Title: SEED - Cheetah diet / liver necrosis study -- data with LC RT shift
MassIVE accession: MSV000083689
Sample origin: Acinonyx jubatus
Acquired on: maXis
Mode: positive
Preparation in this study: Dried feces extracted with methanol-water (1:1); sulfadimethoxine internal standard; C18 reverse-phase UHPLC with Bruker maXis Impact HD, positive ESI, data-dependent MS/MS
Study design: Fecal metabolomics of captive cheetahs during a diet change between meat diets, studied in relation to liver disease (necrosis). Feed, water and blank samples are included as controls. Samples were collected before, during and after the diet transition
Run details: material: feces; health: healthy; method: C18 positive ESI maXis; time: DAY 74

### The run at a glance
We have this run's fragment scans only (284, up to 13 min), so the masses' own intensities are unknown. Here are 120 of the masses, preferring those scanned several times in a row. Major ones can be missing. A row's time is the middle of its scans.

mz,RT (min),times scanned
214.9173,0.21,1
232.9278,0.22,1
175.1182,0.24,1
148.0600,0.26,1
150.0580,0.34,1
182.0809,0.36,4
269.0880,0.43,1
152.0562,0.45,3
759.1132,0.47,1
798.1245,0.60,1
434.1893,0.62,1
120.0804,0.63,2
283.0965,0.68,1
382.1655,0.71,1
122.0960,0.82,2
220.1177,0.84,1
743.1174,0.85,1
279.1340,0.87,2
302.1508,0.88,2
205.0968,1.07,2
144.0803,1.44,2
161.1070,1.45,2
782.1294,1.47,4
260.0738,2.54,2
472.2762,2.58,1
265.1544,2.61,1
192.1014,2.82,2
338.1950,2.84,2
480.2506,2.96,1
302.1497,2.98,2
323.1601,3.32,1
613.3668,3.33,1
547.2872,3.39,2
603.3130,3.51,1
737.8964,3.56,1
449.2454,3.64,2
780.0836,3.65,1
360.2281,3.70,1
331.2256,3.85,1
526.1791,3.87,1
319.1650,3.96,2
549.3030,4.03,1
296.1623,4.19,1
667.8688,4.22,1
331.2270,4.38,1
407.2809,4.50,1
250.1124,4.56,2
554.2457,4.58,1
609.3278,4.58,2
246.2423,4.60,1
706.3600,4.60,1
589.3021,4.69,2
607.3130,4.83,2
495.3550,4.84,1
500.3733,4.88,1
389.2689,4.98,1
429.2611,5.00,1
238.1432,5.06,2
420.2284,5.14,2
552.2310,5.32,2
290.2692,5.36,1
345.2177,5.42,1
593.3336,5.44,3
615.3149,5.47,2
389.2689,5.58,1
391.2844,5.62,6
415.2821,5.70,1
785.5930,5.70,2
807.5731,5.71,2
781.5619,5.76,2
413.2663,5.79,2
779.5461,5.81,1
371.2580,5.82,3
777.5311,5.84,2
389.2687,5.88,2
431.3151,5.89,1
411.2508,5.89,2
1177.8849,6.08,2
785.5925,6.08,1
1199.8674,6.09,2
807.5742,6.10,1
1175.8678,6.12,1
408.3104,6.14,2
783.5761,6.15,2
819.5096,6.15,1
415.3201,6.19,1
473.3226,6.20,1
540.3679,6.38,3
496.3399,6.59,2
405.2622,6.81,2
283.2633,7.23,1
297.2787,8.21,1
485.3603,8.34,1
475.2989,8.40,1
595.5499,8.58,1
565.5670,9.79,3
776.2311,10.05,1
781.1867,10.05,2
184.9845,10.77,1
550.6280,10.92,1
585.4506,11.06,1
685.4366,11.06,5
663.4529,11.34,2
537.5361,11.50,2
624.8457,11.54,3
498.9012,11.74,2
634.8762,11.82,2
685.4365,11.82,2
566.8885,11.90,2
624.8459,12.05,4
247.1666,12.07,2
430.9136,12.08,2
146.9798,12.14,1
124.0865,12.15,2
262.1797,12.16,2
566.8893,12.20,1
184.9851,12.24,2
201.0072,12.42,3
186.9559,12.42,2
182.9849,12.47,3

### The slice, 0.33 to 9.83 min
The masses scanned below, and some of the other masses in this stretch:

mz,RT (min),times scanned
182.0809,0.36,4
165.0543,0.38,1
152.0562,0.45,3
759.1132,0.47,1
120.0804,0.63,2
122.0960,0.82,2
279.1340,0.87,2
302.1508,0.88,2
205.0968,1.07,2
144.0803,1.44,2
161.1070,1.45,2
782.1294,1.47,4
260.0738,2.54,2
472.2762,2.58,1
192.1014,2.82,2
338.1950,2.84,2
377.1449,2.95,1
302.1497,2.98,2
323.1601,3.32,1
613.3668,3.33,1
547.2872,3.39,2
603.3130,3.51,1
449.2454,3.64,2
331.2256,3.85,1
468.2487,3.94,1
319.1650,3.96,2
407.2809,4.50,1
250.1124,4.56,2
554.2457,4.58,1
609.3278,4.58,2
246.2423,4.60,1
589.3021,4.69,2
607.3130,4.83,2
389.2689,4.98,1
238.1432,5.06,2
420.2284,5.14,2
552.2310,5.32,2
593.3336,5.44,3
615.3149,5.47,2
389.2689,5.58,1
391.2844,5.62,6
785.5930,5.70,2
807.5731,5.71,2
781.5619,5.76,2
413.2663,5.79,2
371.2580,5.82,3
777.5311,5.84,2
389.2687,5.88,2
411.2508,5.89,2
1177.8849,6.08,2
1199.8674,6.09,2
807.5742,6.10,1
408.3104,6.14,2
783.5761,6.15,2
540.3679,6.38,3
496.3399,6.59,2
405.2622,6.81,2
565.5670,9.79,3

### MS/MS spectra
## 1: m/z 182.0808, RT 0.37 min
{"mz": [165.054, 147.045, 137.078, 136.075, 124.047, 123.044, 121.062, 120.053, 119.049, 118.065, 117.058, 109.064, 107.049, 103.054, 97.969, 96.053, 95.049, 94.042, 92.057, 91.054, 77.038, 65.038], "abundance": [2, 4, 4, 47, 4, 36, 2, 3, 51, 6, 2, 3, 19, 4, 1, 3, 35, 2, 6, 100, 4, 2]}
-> [M+H]+ of Tyrosine (C9H11NO3); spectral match. NC(Cc1ccc(O)cc1)C(=O)O. (Organic acids and derivatives / Carboxylic acids and derivatives).
Peak formulas, by exact mass: 65.038 C5H5+ | 77.038 C6H5+ phenyl | 91.054 C7H7+ benzyl/tropylium | 95.049 C6H7O+ (*c1ccc(O)cc1) | 103.054 C8H7+ (loss of CH5NO3) | 107.049 C7H7O+ hydroxybenzyl | 109.064 C7H9O+ (*Cc1ccc(O)cc1) | 118.065 C8H8N+ (loss of CH2O2 + H2O) | 119.049 C8H7O+ (loss of CH5NO2) | 123.044 C7H7O2+ (loss of C2H5NO) | 136.075 C8H10NO+ tyrosine immonium | 147.045 C9H7O2+ (loss of H2O + NH3) | 165.054 C9H9O3+ (loss of NH3)

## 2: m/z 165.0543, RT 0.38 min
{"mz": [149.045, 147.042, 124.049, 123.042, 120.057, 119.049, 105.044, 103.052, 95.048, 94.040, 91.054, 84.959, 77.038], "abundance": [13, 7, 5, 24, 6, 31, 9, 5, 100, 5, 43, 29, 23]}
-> Comes out with scan 1, and the two masses fit one molecule, C9H11NO3, as [M+H]+ there and [M+H-NH3]+ here. The ion is then C9H9O3+.
Peak formulas, by exact mass: 77.038 C6H5+ (loss of C3H4O3) | 91.054 C7H7+ (loss of C2H2O3) | 95.048 C6H7O+ (loss of C3H2O2) | 119.049 C8H7O+ (loss of CH2O2)

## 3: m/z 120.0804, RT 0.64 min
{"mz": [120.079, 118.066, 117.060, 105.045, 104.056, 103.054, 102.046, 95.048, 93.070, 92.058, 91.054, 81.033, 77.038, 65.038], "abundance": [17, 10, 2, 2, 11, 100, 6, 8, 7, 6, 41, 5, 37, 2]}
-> Ion formula C8H10N+; adduct and structure open. (p = 1.00).
Peak formulas, by exact mass: 77.038 C6H5+ (loss of C2H5N) | 91.054 C7H7+ (loss of CH3N) | 93.070 C7H9+ (loss of HCN) | 103.054 C8H7+ (loss of NH3) | 120.079 precursor

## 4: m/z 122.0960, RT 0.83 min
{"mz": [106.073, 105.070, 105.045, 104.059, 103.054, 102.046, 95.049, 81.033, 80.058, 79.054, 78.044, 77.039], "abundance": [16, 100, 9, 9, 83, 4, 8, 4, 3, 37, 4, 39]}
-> Ion formula C8H12N+; adduct and structure open. Possibly formed in the source. (p = 1.00).
Peak formulas, by exact mass: 77.039 C6H5+ (loss of C2H7N) | 79.054 C6H7+ (loss of C2H5N) | 105.070 C8H9+ (loss of NH3)

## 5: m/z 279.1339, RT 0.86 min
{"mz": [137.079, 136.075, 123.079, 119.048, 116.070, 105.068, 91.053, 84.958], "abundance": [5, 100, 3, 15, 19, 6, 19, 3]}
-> [M+H]+ of C14H18N2O4: tyrosyl-proline, NC(Cc1ccc(O)cc1)C(=O)N1CCCC1C(=O)O, or an isomer much like it. (p = 0.94). Likely class: Carboxylic acids and derivatives.
Peak formulas, by exact mass: 91.053 C7H7+ | 116.070 C5H10NO2+ | 136.075 C8H10NO+

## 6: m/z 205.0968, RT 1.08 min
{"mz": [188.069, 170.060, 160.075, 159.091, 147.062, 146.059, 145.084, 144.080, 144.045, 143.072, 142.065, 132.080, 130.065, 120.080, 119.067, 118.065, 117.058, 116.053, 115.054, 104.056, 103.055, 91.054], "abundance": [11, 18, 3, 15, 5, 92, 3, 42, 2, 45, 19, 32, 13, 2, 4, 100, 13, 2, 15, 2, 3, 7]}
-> C11H12N2O2, seen as [M+H]+. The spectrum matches Tryptophan, c12ccccc1c(CC(N)C(=O)O)c[nH]2 (MSI level 2). Compound class: Organoheterocyclic compounds > Indoles and derivatives.
Peak formulas, by exact mass: 91.054 C7H7+ | 115.054 C9H7+ (loss of C2H6N2O2) | 117.058 C8H7N+• | 118.065 C8H8N+ (*c1c[nH]c2ccccc12) | 130.065 C9H8N+ indolylmethyl (quinolinium) | 132.080 C9H10N+ (*Cc1c[nH]c2ccccc12) | 142.065 C10H8N+ (loss of CH5NO2) | 143.072 C10H9N+• | 144.080 C10H10N+ (loss of CH3NO2) | 146.059 C9H8NO+ (loss of C2H5NO) | 159.091 C10H11N2+ tryptophan immonium | 170.060 C11H8NO+ (loss of H2O + NH3) | 188.069 C11H10NO2+ (loss of NH3)

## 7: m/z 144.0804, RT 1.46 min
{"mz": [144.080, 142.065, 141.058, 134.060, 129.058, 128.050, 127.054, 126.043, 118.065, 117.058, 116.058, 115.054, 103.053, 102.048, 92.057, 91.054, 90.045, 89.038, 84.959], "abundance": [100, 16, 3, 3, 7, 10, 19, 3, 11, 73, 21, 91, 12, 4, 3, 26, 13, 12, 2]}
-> Ion formula C10H10N+; adduct and structure open. (p = 1.00). Likely class: Indoles and derivatives.
Peak formulas, by exact mass: 89.038 C7H5+ (loss of C3H5N) | 91.054 C7H7+ (loss of C3H3N) | 103.053 C8H7+ (loss of C2H3N) | 115.054 C9H7+ (loss of CH3N) | 117.058 C8H7N+• | 118.065 C8H8N+ (loss of C2H2) | 127.054 C10H7+ (loss of NH3) | 128.050 C9H6N+ (loss of CH4) | 144.080 precursor

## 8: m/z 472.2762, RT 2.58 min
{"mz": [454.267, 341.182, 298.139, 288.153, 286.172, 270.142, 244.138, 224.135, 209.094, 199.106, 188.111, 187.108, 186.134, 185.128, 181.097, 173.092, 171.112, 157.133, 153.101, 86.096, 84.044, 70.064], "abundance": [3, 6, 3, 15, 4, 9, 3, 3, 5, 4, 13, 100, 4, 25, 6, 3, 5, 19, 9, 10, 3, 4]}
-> Likely formula C21H37N5O7 ([M+H]+, ion C21H38N5O7+). (p = 0.94). Likely class: Polypeptides.
Chance of each structure for C21H37N5O7 [M+H]+: CC(C)CC(N)C(=O)NC(C)C(=O)NC(C(=O)N1CCCC1C(=O)NC(C)C(=O)O)C(C)O (in silico) (0.08) | CCC(C)C(N)C(=O)NC(C)C(=O)NC(C(=O)N1CCCC1C(=O)NC(C)C(=O)O)C(C)O (in silico) (0.03) | none of these (0.89)
Peak formulas, by exact mass: 70.064 C4H8N+ | 86.096 C5H12N+ | 153.101 C8H13N2O+ | 157.133 C8H17N2O+ | 171.112 C8H15N2O2+ | 181.097 C9H13N2O2+ | 185.128 C9H17N2O2+ | 187.108 C8H15N2O3+ | 288.153 C12H22N3O5+ | 341.182 C15H25N4O5+

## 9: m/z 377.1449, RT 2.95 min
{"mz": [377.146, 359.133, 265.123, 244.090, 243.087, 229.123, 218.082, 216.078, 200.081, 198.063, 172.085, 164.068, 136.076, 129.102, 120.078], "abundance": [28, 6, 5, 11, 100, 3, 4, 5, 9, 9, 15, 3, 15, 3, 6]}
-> Formula C17H20N4O6, ion [M+H]+. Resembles Riboflavin (Cc1cc2nc3c(=O)[nH]c(=O)nc-3n(CC(O)C(O)C(O)CO)c2cc1C) but not peak for peak; possibly an isomer. Belongs to Organoheterocyclic compounds / Pteridines and derivatives.
Peak formulas, by exact mass: 200.081 C11H10N3O+ | 243.087 C12H11N4O2+ | 359.133 C17H19N4O5+ (loss of H2O) | 377.146 precursor

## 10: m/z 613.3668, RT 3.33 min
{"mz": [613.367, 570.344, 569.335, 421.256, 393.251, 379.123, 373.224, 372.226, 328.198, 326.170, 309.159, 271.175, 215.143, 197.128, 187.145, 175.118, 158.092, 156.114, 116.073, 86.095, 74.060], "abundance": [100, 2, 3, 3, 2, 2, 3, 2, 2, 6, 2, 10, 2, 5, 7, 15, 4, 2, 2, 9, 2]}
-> Likely formula C27H48N8O8 ([M+H]+, ion C27H49N8O8+). (p = 0.91). Likely class: Polypeptides.
Peak formulas, by exact mass: 74.060 C3H8NO+ | 158.092 C6H12N3O2+ | 175.118 C6H15N4O2+ | 187.145 C9H19N2O2+ | 197.128 C10H17N2O2+ | 215.143 C15H19O+ | 271.175 C12H23N4O3+ | 309.159 C19H21N2O2+ | 372.226 C21H30N3O3+ | 373.224 C20H29N4O3+ | 570.344 C25H46N8O7+• | 613.367 precursor

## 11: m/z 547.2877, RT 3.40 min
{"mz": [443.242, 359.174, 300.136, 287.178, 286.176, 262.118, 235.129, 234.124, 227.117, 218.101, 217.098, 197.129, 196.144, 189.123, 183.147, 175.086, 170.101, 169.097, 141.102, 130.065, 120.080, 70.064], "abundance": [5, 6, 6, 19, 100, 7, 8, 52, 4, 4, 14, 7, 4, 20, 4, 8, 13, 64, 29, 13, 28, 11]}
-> Likely formula C26H38N6O7 ([M+H]+, ion C26H39N6O7+). (p = 0.97). Likely class: Polypeptides.
Chance of each structure for C26H38N6O7 [M+H]+: CC(NC(=O)C1CCCN1C(=O)C(Cc1ccccc1)NC(=O)C(N)CC(N)=O)C(=O)NC(C(=O)O)C(C)C (in silico) (0.23) | none of these (0.77)
Peak formulas, by exact mass: 70.064 C4H8N+ | 120.080 C8H10N+ | 130.065 C9H8N+ | 141.102 C7H13N2O+ | 169.097 C8H13N2O2+ | 175.086 C10H11N2O+ | 189.123 C8H17N2O3+ | 196.144 C10H18N3O+ | 197.129 C10H17N2O2+ | 217.098 C12H13N2O2+ | 227.117 C14H15N2O+ | 234.124 C12H16N3O2+ | 262.118 C13H16N3O3+ | 286.176 C13H24N3O4+ | 359.174 C23H23N2O2+

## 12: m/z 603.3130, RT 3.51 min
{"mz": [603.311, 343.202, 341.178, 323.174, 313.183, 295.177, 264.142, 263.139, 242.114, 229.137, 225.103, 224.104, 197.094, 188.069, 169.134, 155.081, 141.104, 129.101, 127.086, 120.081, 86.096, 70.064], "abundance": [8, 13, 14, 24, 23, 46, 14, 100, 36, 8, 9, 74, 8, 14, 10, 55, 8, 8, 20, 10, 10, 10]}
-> Likely formula C29H42N6O8 ([M+H]+, ion C29H43N6O8+). (p = 0.91). Likely class: Polypeptides.
Chance of each structure for C29H42N6O8 [M+H]+: CC(C)C(NC(=O)C(CO)NC(=O)C1CCCN1C(=O)CN)C(=O)N1CCCC1C(=O)NC(Cc1ccccc1)C(=O)O (in silico) (0.18) | none of these (0.82)
Peak formulas, by exact mass: 86.096 C5H12N+ | 120.081 C8H10N+ | 127.086 C6H11N2O+ | 155.081 C7H11N2O2+ | 169.134 C9H17N2O+ | 188.069 C11H10NO2+ | 263.139 C14H19N2O3+ | 295.177 C14H23N4O3+ | 323.174 C20H23N2O2+ | 341.178 C10H25N6O7+ | 343.202 C20H27N2O3+ | 603.311 precursor

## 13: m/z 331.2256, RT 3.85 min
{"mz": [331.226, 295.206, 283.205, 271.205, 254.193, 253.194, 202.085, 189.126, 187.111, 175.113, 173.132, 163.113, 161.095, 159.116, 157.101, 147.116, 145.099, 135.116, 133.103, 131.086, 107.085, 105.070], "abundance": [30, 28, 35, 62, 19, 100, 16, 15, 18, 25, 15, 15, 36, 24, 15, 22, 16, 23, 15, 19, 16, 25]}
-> Ion formula C21H31O3+; adduct and structure open. (p = 1.00).
Chance of each structure for C21H30O3 [M+H]+: CC(=O)OC1CCC2(C)C(CCC3C4=CCC(=O)C4(C)CCC32)C1 (0.11) | CC(=O)OC1CCC2(C)C(CCC3C4=CC(=O)CC4(C)CCC32)C1 (0.07) | CC(=O)OC1CCC2(C)C(CCC3C4CCC(=O)C(C)=C4CC32)C1 (0.05) | CC(=O)OC1CCC2(C)C3=CC(=O)C4(C)CCCC4C3CCC2C1 (0.04) | none of these (0.73)
Peak formulas, by exact mass: 105.070 C8H9+ | 107.085 C8H11+ | 131.086 C10H11+ | 135.116 C10H15+ | 147.116 C11H15+ | 157.101 C12H13+ | 159.116 C12H15+ | 161.095 C11H13O+ | 173.132 C13H17+ | 187.111 C13H15O+ | 253.194 C19H25+ (loss of C2H6O3) | 271.205 C19H27O+ (loss of C2H4O2) | 283.205 C20H27O+ (loss of CH4O2) | 295.206 C21H27O+ (loss of 2 H2O) | 331.226 precursor

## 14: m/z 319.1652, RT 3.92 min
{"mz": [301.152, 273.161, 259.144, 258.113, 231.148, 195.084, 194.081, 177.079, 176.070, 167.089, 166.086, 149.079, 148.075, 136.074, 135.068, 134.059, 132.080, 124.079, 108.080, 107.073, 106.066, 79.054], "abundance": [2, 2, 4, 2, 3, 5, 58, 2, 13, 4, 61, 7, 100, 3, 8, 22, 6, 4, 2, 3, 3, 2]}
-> Likely formula C17H22N2O4 ([M+H]+, ion C17H23N2O4+). (p = 0.88).
Peak formulas, by exact mass: 132.080 C9H10N+ | 134.059 C8H8NO+ | 148.075 C9H10NO+ | 166.086 C9H12NO2+ | 176.070 C10H10NO2+ | 194.081 C10H12NO3+

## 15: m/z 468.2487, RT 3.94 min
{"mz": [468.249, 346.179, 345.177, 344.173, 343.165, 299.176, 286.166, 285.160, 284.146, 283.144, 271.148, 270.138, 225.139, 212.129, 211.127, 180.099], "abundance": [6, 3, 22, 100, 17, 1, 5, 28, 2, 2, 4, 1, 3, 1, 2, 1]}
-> Ion formula C26H34N3O5+; adduct and structure open. Possibly formed in the source. (p = 0.92).
Peak formulas, by exact mass: 285.160 C17H21N2O2+ | 343.165 C19H23N2O4+ | 344.173 C19H24N2O4+• | 468.249 precursor

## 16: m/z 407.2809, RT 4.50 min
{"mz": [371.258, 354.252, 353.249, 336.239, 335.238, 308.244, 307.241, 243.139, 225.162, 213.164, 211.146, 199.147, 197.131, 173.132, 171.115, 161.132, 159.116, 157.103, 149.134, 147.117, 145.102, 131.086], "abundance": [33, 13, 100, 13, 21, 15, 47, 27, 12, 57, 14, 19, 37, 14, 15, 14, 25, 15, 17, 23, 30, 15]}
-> Level 3: C24H38O5 | [M+H]+ | 3-alpha-7-beta-12-keto or isomer | CC(CCC(=O)O)C1CCC2C3C(O)CC4CC(O)CCC4(C)C3CC(=O)C12C. Class: Steroids and steroid derivatives.
Peak formulas, by exact mass: 131.086 C10H11+ | 145.102 C11H13+ | 147.117 C11H15+ | 159.116 C12H15+ | 161.132 C12H17+ | 171.115 C13H15+ | 173.132 C13H17+ | 197.131 C15H17+ | 199.147 C15H19+ | 213.164 C16H21+ | 307.241 C23H31+ | 335.238 C24H31O+ | 353.249 C24H33O2+ (loss of 3 H2O) | 371.258 C24H35O3+ (loss of 2 H2O)

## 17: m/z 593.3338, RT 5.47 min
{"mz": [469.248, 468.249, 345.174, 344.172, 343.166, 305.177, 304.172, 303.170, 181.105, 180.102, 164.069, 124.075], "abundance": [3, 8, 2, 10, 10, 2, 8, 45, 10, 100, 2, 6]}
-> Tentatively Urobilinogen, CCC1=C(C)C(Cc2[nH]c(Cc3[nH]c(CC4NC(=O)C(C)=C4CC)c(C)c3CCC(=O)O)c(CCC(=O)O)c2C)NC1=O (C33H44N4O6, [M+H]+). (p = 0.69). Likely class: Tetrapyrroles and derivatives.
Chance of each structure for C33H44N4O6 [M+H]+: Urobilinogen, CCC1=C(C)C(Cc2[nH]c(Cc3[nH]c(CC4NC(=O)C(C)=C4CC)c(C)c3CCC(=O)O)c(CCC(=O)O)c2C)NC1=O (0.69) | CCC1=C(C)C(Cc2[nH]c(Cc3[nH]c(CC4NC(=O)C(CC)=C4C)c(C)c3CCC(=O)O)c(CCC(=O)O)c2C)NC1=O (0.06) | none of these (0.25)
Peak formulas, by exact mass: 124.075 C7H10NO+ | 180.102 C10H14NO2+ | 303.170 C17H23N2O3+ | 468.249 C26H34N3O5+

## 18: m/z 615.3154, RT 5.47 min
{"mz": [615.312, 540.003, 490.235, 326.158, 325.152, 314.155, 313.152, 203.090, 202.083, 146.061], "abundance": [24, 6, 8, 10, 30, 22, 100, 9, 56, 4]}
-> Elutes with scan 17, and together they fit one molecule, C33H44N4O6, as [M+H]+ there and [M+Na]+ here. [M+Na]+ of C33H44N4O6, probably Urobilinogen, CCC1=C(C)C(Cc2[nH]c(Cc3[nH]c(CC4NC(=O)C(C)=C4CC)c(C)c3CCC(=O)O)c(CCC(=O)O)c2C)NC1=O. (p = 0.72). Likely class: Tetrapyrroles and derivatives.
Chance of each structure for C33H44N4O6 [M+Na]+: Urobilinogen, CCC1=C(C)C(Cc2[nH]c(Cc3[nH]c(CC4NC(=O)C(C)=C4CC)c(C)c3CCC(=O)O)c(CCC(=O)O)c2C)NC1=O (0.72) | CCC1=C(C)C(Cc2[nH]c(Cc3[nH]c(CC4NC(=O)C(CC)=C4C)c(C)c3CCC(=O)O)c(CCC(=O)O)c2C)NC1=O (0.08) | none of these (0.20)
Peak formulas, by exact mass: 146.061 C9H8NO+ | 202.083 C10H13NNaO2+ | 615.312 precursor

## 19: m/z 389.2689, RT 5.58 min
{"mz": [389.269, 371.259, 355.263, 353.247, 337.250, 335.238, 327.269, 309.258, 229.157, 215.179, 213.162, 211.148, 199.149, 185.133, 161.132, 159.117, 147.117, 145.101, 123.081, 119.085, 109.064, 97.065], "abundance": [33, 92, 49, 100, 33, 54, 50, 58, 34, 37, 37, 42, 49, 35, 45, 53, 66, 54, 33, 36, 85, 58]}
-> Ion formula C24H37O4+; adduct and structure open. (p = 1.00). Likely class: Steroids and steroid derivatives.
Chance of each structure for C24H36O4 [M+H]+: 12beta-Hydroxy-3-oxochol-4-en-24-oic Acid, CC(CCC(=O)O)C1CCC2C3CCC4=CC(=O)CCC4(C)C3CC(O)C12C (0.22) | 7alpha-hydroxy-3-oxochol-4-en-24-oate, CC(CCC(=O)O)C1CCC2C3C(O)CC4=CC(=O)CCC4(C)C3CCC12C (0.08) | 6beta-Hydroxy-3-oxochol-4-en-24-oic Acid, CC(CCC(=O)O)C1CCC2C3CC(O)C4=CC(=O)CCC4(C)C3CCC12C (0.04) | none of these (0.66)
Peak formulas, by exact mass: 97.065 C6H9O+ | 109.064 C7H9O+ | 119.085 C9H11+ | 123.081 C8H11O+ | 145.101 C11H13+ | 147.117 C11H15+ | 159.117 C12H15+ | 161.132 C12H17+ | 185.133 C14H17+ | 199.149 C15H19+ | 211.148 C16H19+ | 215.179 C16H23+ | 229.157 C16H21O+ | 309.258 C23H33+ (loss of CH4O4) | 327.269 C23H35O+ (loss of CH2O3) | 335.238 C24H31O+ (loss of 3 H2O) | 353.247 C24H33O2+ (loss of 2 H2O) | 371.259 C24H35O3+ (loss of H2O) | 389.269 precursor

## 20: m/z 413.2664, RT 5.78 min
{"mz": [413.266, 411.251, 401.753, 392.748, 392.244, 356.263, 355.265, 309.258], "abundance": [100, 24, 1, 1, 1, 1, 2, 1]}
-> Ion formula C24H38NaO4+; adduct and structure open.

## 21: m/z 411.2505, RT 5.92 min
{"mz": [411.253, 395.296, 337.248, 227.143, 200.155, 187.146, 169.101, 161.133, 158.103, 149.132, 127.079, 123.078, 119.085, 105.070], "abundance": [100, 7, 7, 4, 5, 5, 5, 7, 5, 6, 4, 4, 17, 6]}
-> Precursor loses C2H2O3 to 337.248. Small ions: 169.101 C13H13+, 161.133 C12H17+, 149.132 C11H17+, 119.085 C9H11+, 105.070 C8H9+.

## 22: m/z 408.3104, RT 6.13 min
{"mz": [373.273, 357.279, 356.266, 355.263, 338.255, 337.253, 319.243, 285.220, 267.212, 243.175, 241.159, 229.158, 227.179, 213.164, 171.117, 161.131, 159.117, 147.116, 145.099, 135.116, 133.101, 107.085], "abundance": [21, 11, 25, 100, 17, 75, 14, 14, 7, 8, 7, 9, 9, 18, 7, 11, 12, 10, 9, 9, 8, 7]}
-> [M+NH4]+ of C24H38O4; a weak lead is 7alpha-hydroxy-3-oxo-5beta-cholan-24-oate, CC(CCC(=O)O)C1CCC2C3C(O)CC4CC(=O)CCC4(C)C3CCC12C or something close to it. (p = 0.67). Likely class: Steroids and steroid derivatives.
Chance of each structure for C24H38O4 [M+NH4]+: 7alpha-hydroxy-3-oxo-5beta-cholan-24-oate, CC(CCC(=O)O)C1CCC2C3C(O)CC4CC(=O)CCC4(C)C3CCC12C (0.41) | 12alpha-hydroxy-3-oxo-5beta-cholan-24-oate, CC(CCC(=O)O)C1CCC2C3CCC4CC(=O)CCC4(C)C3CC(O)C12C (0.24) | 3beta-Hydroxy-11-oxo-5beta-cholan-24-oic Acid, CC(CCC(=O)O)C1CCC2C3CCC4CC(O)CCC4(C)C3C(=O)CC12C (0.06) | CC(CCC(=O)O)C1CCC2C3CC(=O)C4CC(O)CCC4(C)C3CCC12C (0.05) | none of these (0.24)
Peak formulas, by exact mass: 107.085 C8H11+ | 133.101 C10H13+ | 135.116 C10H15+ | 147.116 C11H15+ | 159.117 C12H15+ | 171.117 C13H15+ | 213.164 C16H21+ | 319.243 C24H31+ | 337.253 C24H33O+ | 355.263 C24H35O2+ (loss of 2 H2O + NH3) | 373.273 C24H37O3+ (loss of H2O + NH3)

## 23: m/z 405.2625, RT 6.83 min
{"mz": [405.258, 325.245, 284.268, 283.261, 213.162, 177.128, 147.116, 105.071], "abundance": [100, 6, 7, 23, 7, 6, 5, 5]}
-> Best ion formula, uncertain: C22H38NaO5+. A better scan would help confirm this. (p = 0.88).
Peak formulas, by exact mass: 147.116 C11H15+ | 177.128 C12H17O+ | 283.261 C18H35O2+ | 405.258 precursor

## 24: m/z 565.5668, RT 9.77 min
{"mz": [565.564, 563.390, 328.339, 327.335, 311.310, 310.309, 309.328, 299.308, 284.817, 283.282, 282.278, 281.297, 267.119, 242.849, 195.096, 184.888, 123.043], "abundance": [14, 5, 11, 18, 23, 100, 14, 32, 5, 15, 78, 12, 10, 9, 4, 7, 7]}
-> Best ion formula, uncertain: C36H73N2O2+. The call may need more than this one scan. (p = 0.83).
Chance of each structure for C36H72N2O2 [M+H]+: N-[2-(hexadecanoylamino)ethyl]octadecanamide, CCCCCCCCCCCCCCCCCC(=O)NCCNC(=O)CCCCCCCCCCCCCCC (0.11) | CCCCCCCCCCCCCCCC(=O)NCCN(CC)C(=O)CCCCCCCCCCCCCCC (in silico) (0.05) | none of these (0.84)
Peak formulas, by exact mass: 282.278 C18H36NO+ | 310.309 C20H40NO+ | 327.335 C20H43N2O+ | 565.564 precursor

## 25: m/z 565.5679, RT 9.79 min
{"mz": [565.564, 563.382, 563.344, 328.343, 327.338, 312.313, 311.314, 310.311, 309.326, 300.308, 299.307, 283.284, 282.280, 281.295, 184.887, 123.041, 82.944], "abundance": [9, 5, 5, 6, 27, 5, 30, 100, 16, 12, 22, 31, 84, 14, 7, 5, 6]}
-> [M+H]+ of C36H72N2O2; probably N-[2-(hexadecanoylamino)ethyl]octadecanamide, CCCCCCCCCCCCCCCCCC(=O)NCCNC(=O)CCCCCCCCCCCCCCC or a near isomer. (p = 0.73). Likely class: Fatty Acyls.
Peak formulas, by exact mass: 281.295 C18H37N2+ | 282.280 C18H36NO+ | 309.326 C20H41N2+ | 310.311 C20H40NO+ | 327.338 C20H43N2O+ | 565.564 precursor

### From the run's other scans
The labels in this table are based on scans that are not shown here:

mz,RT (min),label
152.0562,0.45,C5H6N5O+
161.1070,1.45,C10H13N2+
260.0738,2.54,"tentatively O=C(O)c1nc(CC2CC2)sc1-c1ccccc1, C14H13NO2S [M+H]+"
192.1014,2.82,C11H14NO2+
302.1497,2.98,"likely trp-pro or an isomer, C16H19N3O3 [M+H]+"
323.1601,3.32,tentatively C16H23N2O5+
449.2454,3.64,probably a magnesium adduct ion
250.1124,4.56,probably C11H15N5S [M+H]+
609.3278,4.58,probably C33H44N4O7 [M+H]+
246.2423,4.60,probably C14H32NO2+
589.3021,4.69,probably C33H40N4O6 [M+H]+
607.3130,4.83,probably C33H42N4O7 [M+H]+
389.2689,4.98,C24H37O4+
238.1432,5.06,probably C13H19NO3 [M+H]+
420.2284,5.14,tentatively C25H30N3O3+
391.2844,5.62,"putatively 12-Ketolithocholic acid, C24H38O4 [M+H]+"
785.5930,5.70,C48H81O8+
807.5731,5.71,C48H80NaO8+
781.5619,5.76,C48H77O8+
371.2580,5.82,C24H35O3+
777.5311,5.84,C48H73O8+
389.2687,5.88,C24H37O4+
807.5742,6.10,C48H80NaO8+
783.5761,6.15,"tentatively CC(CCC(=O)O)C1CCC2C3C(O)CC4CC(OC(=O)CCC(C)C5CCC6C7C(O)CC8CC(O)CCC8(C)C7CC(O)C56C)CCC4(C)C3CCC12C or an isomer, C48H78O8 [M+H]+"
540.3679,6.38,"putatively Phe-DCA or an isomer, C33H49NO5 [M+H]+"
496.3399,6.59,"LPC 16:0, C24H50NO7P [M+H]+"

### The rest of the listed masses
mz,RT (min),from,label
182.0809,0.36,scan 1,"putatively Tyrosine, C9H11NO3 [M+H]+"
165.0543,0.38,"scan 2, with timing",probably [M+H-NH3]+ of the molecule that gives 182.0809 (putatively Tyrosine)
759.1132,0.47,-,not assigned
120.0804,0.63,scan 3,C8H10N+
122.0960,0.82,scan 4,C8H12N+
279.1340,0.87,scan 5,"tyrosyl-proline or an isomer, C14H18N2O4 [M+H]+"
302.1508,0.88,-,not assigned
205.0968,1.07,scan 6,"putatively Tryptophan, C11H12N2O2 [M+H]+"
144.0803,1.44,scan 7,C10H10N+
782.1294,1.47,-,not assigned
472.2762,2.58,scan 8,probably C21H37N5O7 [M+H]+
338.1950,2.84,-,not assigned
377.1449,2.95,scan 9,"tentatively Riboflavin or an isomer, C17H20N4O6 [M+H]+"
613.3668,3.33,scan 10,probably C27H48N8O8 [M+H]+
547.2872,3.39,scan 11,probably C26H38N6O7 [M+H]+
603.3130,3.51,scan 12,probably C29H42N6O8 [M+H]+
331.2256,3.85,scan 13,C21H31O3+
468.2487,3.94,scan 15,probably C26H34N3O5+
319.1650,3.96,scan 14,probably C17H22N2O4 [M+H]+
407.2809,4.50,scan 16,"tentatively 3-alpha-7-beta-12-keto or an isomer, C24H38O5 [M+H]+"
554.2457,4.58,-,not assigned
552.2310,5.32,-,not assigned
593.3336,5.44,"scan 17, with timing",probably [M+H]+ of the molecule that gives 615.3149 (likely Urobilinogen)
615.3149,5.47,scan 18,"likely Urobilinogen, C33H44N4O6 [M+Na]+"
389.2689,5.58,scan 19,C24H37O4+
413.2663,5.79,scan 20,probably C24H38NaO4+
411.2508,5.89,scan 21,not assigned
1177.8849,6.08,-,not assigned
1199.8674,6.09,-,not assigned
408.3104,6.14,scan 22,"tentatively 7alpha-hydroxy-3-oxo-5beta-cholan-24-oate or an isomer, C24H38O4 [M+NH4]+"
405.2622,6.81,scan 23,tentatively C22H38NaO5+
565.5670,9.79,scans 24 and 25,"likely N-[2-(hexadecanoylamino)ethyl]octadecanamide or an isomer, C36H72N2O2 [M+H]+, usually a lab contaminant"

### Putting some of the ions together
- At 0.36 min, 2 masses probably come from one molecule, putatively Tyrosine (C9H11NO3): 182.0809 [M+H]+ and 165.0543 [M+H-NH3]+.
- At 5.47 min, 2 masses probably come from one molecule, likely Urobilinogen (C33H44N4O6): 615.3149 [M+Na]+ and 593.3336 [M+H]+.